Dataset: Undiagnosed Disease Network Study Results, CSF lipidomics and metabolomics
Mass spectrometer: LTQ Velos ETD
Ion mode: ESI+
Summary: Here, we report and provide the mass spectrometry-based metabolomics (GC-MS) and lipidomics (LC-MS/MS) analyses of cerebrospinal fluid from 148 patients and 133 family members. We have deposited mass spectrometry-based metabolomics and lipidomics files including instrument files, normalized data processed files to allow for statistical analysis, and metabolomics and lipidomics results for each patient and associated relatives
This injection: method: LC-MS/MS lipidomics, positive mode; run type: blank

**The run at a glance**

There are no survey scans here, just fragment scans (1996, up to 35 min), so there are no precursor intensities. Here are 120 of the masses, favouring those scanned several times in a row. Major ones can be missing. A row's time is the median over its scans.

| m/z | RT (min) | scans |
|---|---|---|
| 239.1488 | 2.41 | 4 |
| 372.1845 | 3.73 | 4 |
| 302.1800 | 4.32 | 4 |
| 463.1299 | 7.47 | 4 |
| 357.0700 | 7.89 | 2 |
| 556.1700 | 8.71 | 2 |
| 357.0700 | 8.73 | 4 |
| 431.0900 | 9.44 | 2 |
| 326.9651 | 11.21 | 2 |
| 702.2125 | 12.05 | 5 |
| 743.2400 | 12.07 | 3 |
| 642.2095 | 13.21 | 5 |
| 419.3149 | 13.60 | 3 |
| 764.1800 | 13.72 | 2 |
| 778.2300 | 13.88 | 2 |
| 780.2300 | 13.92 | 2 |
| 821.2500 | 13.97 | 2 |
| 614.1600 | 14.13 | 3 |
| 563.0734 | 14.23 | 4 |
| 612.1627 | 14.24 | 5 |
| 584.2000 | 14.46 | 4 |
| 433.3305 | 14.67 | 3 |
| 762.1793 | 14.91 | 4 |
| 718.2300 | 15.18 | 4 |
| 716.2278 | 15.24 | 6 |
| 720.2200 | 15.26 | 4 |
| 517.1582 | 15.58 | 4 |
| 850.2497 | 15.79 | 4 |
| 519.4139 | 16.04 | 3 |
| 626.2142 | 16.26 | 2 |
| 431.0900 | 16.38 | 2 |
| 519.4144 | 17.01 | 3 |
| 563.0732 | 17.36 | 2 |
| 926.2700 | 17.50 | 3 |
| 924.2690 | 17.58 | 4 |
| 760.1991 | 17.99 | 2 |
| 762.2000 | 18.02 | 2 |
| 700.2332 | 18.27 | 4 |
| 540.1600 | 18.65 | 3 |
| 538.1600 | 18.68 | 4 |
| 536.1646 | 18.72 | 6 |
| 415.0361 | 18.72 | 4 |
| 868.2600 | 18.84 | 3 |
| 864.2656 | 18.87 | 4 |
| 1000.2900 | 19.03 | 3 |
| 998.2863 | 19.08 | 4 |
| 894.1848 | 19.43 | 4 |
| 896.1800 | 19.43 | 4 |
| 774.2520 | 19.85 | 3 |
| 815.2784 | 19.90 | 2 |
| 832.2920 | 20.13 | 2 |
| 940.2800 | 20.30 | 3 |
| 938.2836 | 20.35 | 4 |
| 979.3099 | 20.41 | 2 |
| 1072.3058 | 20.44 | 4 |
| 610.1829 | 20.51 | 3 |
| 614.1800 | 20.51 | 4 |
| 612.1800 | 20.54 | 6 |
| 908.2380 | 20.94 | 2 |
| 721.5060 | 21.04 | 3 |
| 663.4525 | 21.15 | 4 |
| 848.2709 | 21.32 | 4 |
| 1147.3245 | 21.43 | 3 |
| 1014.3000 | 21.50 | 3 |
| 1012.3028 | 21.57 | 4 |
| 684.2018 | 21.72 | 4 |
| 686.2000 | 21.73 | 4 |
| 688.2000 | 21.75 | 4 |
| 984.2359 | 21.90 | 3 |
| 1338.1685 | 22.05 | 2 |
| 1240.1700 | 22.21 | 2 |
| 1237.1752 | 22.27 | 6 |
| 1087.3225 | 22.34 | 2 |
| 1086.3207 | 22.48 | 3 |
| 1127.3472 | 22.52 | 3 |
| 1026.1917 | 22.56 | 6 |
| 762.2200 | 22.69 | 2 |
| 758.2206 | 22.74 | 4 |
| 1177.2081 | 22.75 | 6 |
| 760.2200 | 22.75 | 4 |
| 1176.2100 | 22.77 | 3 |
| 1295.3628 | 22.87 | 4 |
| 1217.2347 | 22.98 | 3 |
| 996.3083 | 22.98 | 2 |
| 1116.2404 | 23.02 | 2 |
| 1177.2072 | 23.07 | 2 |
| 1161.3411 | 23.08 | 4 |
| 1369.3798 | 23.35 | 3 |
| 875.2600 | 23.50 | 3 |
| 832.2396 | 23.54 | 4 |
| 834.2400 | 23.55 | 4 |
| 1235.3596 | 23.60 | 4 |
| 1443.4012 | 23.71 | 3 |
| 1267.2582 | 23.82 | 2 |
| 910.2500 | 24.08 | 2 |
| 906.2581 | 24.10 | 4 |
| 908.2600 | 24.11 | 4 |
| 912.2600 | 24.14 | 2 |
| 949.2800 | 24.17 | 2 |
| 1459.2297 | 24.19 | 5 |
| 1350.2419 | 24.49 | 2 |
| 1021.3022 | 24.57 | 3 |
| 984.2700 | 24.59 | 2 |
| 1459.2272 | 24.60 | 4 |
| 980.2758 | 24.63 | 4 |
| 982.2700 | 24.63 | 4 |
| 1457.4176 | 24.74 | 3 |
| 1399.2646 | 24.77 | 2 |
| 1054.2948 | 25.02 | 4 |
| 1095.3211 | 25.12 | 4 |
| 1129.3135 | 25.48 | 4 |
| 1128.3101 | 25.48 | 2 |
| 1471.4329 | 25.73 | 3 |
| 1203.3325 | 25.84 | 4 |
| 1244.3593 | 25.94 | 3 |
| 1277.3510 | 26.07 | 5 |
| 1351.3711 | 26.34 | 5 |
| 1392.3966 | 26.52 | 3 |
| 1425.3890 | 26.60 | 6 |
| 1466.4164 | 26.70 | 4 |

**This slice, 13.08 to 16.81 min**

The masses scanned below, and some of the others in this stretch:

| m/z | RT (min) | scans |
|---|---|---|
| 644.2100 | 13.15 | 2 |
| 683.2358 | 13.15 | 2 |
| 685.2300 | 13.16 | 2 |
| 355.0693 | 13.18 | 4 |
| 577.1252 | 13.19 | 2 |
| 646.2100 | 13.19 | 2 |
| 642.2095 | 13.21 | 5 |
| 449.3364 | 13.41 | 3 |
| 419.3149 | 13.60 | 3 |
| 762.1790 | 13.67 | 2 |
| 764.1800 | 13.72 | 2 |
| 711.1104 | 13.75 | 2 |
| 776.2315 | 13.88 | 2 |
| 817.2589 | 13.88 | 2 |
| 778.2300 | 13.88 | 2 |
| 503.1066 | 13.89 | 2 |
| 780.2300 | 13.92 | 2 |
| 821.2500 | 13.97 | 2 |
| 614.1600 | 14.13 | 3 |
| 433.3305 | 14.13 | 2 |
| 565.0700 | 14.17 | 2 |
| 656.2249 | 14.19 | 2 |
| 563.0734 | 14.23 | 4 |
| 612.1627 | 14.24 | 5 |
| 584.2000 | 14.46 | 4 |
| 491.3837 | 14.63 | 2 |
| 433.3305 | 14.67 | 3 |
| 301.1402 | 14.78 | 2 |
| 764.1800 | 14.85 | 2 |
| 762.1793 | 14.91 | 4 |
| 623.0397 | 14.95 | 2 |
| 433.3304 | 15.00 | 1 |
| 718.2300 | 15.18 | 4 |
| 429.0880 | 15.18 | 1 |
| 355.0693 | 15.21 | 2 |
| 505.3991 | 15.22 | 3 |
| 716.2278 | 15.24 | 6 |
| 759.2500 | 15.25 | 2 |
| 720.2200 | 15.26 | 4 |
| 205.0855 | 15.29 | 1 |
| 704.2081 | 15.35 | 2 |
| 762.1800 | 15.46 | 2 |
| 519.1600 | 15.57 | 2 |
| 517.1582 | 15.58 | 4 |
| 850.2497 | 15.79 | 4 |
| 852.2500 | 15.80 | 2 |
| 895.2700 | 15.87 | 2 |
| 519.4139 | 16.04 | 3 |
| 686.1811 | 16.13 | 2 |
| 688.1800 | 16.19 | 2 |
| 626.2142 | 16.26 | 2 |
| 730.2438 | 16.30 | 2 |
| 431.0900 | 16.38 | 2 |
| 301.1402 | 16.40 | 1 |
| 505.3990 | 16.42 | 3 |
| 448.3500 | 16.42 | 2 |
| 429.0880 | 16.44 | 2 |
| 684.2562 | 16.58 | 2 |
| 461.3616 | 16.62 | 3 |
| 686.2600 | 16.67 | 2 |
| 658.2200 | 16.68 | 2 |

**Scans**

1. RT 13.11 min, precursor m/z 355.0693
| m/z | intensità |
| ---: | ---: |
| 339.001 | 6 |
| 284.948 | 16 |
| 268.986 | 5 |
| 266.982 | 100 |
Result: Reads as siloxane background ion. This scan alone may not settle the call. (p = 0.93)

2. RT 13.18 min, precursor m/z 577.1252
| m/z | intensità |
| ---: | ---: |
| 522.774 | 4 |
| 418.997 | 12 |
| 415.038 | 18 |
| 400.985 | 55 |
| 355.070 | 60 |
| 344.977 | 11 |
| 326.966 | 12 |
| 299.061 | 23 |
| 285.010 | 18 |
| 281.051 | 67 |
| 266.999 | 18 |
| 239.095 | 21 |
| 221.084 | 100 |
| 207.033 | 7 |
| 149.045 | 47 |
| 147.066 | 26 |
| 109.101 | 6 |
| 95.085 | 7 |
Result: Small ions: 109.101 C8H13+, 95.085 C7H11+.

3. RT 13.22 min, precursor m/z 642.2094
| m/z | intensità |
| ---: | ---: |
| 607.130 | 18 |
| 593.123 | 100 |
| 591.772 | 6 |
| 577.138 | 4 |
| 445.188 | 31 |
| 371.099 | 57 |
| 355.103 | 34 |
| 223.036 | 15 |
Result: Reads as siloxane background ion. This scan alone may not settle the call. (p = 0.93)

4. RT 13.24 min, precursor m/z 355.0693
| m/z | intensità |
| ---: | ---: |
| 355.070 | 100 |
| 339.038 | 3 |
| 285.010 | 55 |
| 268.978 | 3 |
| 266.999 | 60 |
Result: Reads as siloxane background ion. (p = 0.95)

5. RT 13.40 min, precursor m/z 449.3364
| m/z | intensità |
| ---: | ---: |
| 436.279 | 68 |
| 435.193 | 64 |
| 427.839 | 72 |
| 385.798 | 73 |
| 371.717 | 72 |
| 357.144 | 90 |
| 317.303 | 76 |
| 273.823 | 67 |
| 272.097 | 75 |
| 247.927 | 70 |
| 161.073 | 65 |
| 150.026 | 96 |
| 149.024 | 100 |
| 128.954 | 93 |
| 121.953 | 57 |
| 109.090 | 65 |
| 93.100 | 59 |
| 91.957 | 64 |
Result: Best ion formula, uncertain: C26H45N2O4+. This scan alone may not settle the call.

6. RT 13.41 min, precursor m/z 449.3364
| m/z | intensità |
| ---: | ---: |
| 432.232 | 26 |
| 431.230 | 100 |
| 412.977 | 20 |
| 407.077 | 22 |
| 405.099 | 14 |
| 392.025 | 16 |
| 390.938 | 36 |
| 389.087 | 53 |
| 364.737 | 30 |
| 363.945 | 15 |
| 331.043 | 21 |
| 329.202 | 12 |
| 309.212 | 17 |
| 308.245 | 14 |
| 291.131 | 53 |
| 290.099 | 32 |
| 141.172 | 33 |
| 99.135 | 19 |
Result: Best ion formula, uncertain: C26H45N2O4+. This scan alone may not settle the call. Some main peaks are unassigned, so the spectrum may be mixed.

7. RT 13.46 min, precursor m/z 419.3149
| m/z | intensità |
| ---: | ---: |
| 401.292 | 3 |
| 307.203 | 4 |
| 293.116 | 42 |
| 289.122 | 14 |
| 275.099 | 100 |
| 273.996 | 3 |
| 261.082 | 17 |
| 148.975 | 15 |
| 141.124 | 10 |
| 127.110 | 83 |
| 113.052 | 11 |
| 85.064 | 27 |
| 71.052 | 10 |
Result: Best ion formula, uncertain: C26H43O4+. This scan alone may not settle the call. Some main peaks are unassigned, so the spectrum may be mixed.

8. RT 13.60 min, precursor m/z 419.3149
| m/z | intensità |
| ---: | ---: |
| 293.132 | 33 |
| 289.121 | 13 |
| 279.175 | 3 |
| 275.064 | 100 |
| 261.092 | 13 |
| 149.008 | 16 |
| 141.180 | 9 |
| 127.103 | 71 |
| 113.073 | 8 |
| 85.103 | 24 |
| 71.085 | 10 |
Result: Best ion formula, uncertain: C26H43O4+. This scan alone may not settle the call. Some main peaks are unassigned, so the spectrum may be mixed.

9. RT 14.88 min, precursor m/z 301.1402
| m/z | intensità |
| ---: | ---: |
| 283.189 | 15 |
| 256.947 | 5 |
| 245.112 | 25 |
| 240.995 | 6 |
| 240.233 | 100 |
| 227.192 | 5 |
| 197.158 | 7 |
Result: Ion formula C16H22NaO4+; adduct and structure open. Another ion of the same compound would help confirm this.

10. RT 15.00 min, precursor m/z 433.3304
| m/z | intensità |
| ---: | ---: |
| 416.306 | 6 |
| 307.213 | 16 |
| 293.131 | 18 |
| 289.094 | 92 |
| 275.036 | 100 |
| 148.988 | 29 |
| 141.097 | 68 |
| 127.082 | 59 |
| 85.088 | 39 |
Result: Best ion formula, uncertain: C27H45O4+. This scan alone may not settle the call. Some main peaks are unassigned, so the spectrum may be mixed.

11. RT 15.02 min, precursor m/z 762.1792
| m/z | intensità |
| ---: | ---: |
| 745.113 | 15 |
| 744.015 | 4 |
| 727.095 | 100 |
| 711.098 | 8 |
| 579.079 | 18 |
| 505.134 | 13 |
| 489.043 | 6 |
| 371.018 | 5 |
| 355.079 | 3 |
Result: Reads as siloxane background ion. This scan alone may not settle the call. (p = 0.93)

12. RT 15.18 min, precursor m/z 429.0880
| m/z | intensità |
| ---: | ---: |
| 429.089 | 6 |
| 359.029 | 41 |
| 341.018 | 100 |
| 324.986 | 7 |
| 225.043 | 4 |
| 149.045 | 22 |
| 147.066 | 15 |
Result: Reads as siloxane background ion. (p = 0.95)

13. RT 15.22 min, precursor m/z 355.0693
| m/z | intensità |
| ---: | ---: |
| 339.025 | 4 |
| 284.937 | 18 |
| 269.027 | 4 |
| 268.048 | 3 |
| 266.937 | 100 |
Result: Reads as siloxane background ion. This scan alone may not settle the call. (p = 0.93)

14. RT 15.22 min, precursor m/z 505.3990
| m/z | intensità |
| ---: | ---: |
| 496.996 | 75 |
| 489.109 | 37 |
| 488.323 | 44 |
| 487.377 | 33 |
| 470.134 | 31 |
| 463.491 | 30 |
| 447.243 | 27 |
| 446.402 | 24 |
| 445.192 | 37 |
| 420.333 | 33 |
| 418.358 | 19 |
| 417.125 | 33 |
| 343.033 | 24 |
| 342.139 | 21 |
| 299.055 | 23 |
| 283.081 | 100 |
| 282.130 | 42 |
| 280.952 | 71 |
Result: Best ion formula, uncertain: C30H53N2O4+. This scan alone may not settle the call. Some main peaks are unassigned, so the spectrum may be mixed.

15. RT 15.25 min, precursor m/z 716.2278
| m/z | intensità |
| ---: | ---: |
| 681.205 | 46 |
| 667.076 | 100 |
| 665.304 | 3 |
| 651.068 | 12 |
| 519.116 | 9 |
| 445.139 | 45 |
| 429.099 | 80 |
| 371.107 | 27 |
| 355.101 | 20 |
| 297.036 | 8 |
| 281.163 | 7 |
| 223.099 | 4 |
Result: Reads as siloxane background ion. This scan alone may not settle the call. (p = 0.93)

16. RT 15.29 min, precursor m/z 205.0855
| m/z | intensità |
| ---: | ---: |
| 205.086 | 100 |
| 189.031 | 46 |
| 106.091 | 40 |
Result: Best ion formula, uncertain: C12H13O3+. This scan alone may not settle the call.

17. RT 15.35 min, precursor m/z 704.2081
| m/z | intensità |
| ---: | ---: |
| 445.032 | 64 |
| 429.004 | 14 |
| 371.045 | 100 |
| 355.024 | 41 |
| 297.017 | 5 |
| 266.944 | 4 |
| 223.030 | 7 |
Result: Reads as siloxane background ion. This scan alone may not settle the call. (p = 0.93)

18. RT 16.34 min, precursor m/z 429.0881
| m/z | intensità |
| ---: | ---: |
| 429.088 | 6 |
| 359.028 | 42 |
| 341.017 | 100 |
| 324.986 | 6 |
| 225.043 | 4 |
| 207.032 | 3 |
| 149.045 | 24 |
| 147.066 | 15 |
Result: Reads as siloxane background ion. (p = 0.95)

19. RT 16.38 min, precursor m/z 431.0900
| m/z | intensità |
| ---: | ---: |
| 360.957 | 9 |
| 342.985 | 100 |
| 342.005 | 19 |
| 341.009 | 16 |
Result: Reads as inorganic or metal-containing ion. This scan alone may not settle the call. (p = 0.75)

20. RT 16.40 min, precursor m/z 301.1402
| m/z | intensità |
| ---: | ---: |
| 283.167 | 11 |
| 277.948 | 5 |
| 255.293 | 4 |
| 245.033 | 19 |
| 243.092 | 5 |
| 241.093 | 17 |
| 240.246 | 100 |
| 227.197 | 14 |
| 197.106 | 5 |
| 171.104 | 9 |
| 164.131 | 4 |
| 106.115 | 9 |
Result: Ion formula C16H22NaO4+; adduct and structure open. Another ion of the same compound would help confirm this.

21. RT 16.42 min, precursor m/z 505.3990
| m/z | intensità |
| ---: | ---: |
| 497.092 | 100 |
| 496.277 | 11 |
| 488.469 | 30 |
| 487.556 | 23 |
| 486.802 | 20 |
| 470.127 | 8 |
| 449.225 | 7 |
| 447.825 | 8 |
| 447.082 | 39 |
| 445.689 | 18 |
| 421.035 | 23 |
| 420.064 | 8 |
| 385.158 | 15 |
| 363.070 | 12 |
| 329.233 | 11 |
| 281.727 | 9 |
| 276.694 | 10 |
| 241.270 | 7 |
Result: Best ion formula, uncertain: C30H53N2O4+. This scan alone may not settle the call. Some main peaks are unassigned, so the spectrum may be mixed.

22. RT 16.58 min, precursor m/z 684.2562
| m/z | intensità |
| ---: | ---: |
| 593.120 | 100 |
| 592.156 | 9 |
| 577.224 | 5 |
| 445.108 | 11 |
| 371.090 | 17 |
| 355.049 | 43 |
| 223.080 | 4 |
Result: Best ion formula, uncertain: C24H46NO21+. This scan alone may not settle the call. Some main peaks are unassigned, so the spectrum may be mixed.

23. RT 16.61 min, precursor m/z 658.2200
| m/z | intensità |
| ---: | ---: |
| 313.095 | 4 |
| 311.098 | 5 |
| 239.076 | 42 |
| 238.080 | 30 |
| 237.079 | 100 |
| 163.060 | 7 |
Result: Tentative formulas, best first: C25H40NO19+ 0.36.

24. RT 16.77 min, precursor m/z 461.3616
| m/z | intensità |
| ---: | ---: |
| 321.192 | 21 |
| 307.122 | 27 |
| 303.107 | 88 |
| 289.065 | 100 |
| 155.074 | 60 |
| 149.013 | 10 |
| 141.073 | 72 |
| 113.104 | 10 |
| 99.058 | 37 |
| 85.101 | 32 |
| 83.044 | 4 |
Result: Best ion formula, uncertain: C29H49O4+. This scan alone may not settle the call. Some main peaks are unassigned, so the spectrum may be mixed.

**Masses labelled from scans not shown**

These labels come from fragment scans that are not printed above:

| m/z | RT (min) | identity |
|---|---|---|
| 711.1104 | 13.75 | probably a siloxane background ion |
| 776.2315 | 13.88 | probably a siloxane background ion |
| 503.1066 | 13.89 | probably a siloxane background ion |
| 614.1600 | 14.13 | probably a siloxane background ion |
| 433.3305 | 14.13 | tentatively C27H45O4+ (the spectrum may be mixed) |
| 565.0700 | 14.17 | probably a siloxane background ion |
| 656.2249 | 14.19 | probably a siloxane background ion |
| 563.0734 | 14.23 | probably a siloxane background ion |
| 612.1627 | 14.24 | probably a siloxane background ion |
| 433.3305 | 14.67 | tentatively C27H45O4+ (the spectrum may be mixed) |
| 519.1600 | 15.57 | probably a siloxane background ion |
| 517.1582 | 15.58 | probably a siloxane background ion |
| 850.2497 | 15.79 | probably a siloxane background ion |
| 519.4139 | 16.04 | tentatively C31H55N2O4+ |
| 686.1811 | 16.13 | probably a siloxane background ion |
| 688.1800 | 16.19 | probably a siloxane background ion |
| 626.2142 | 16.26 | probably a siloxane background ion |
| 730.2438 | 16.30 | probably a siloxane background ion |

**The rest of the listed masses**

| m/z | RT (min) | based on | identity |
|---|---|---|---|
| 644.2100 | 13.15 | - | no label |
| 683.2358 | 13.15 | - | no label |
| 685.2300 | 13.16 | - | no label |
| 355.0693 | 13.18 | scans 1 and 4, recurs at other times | probably a siloxane background ion (perhaps background, or a peak's tail) |
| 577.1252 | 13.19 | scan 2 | no label |
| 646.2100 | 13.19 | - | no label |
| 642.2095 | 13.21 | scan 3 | probably a siloxane background ion |
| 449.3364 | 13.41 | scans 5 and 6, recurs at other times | tentatively C26H45N2O4+ (perhaps background, or a peak's tail) |
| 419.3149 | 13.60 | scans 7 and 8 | tentatively C26H43O4+ (the spectrum may be mixed) |
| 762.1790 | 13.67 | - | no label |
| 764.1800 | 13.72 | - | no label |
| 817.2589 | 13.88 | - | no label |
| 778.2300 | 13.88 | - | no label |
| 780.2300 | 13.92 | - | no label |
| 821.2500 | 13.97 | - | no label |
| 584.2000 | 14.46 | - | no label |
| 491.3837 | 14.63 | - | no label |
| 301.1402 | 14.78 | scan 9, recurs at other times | probably C16H22NaO4+ (perhaps background, or a peak's tail) |
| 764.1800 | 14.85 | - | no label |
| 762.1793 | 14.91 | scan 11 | probably a siloxane background ion |
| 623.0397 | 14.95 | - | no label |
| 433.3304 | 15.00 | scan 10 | tentatively C27H45O4+ (the spectrum may be mixed) |
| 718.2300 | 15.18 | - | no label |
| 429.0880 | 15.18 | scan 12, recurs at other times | probably a siloxane background ion (perhaps background, or a peak's tail) |
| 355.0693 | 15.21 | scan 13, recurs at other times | probably a siloxane background ion (perhaps background, or a peak's tail) |
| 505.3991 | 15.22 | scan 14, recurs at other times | tentatively C30H53N2O4+ (the spectrum may be mixed) (perhaps background, or a peak's tail) |
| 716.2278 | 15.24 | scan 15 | probably a siloxane background ion |
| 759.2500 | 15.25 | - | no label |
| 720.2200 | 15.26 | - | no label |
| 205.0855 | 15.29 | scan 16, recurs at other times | tentatively C12H13O3+ (perhaps background, or a peak's tail) |
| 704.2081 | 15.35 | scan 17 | probably a siloxane background ion |
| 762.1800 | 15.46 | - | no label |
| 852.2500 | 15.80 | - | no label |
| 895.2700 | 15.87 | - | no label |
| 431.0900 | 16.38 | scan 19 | probably an inorganic or metal-containing ion |
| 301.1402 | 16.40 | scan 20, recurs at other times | probably C16H22NaO4+ (perhaps background, or a peak's tail) |
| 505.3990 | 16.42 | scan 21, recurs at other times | tentatively C30H53N2O4+ (the spectrum may be mixed) (perhaps background, or a peak's tail) |
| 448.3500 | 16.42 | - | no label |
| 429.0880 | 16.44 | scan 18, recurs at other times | probably a siloxane background ion (perhaps background, or a peak's tail) |
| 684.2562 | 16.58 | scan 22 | tentatively C24H46NO21+ (the spectrum may be mixed) |
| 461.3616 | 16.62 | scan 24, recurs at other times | tentatively C29H49O4+ (the spectrum may be mixed) (perhaps background, or a peak's tail) |
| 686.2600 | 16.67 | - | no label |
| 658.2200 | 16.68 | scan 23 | no label |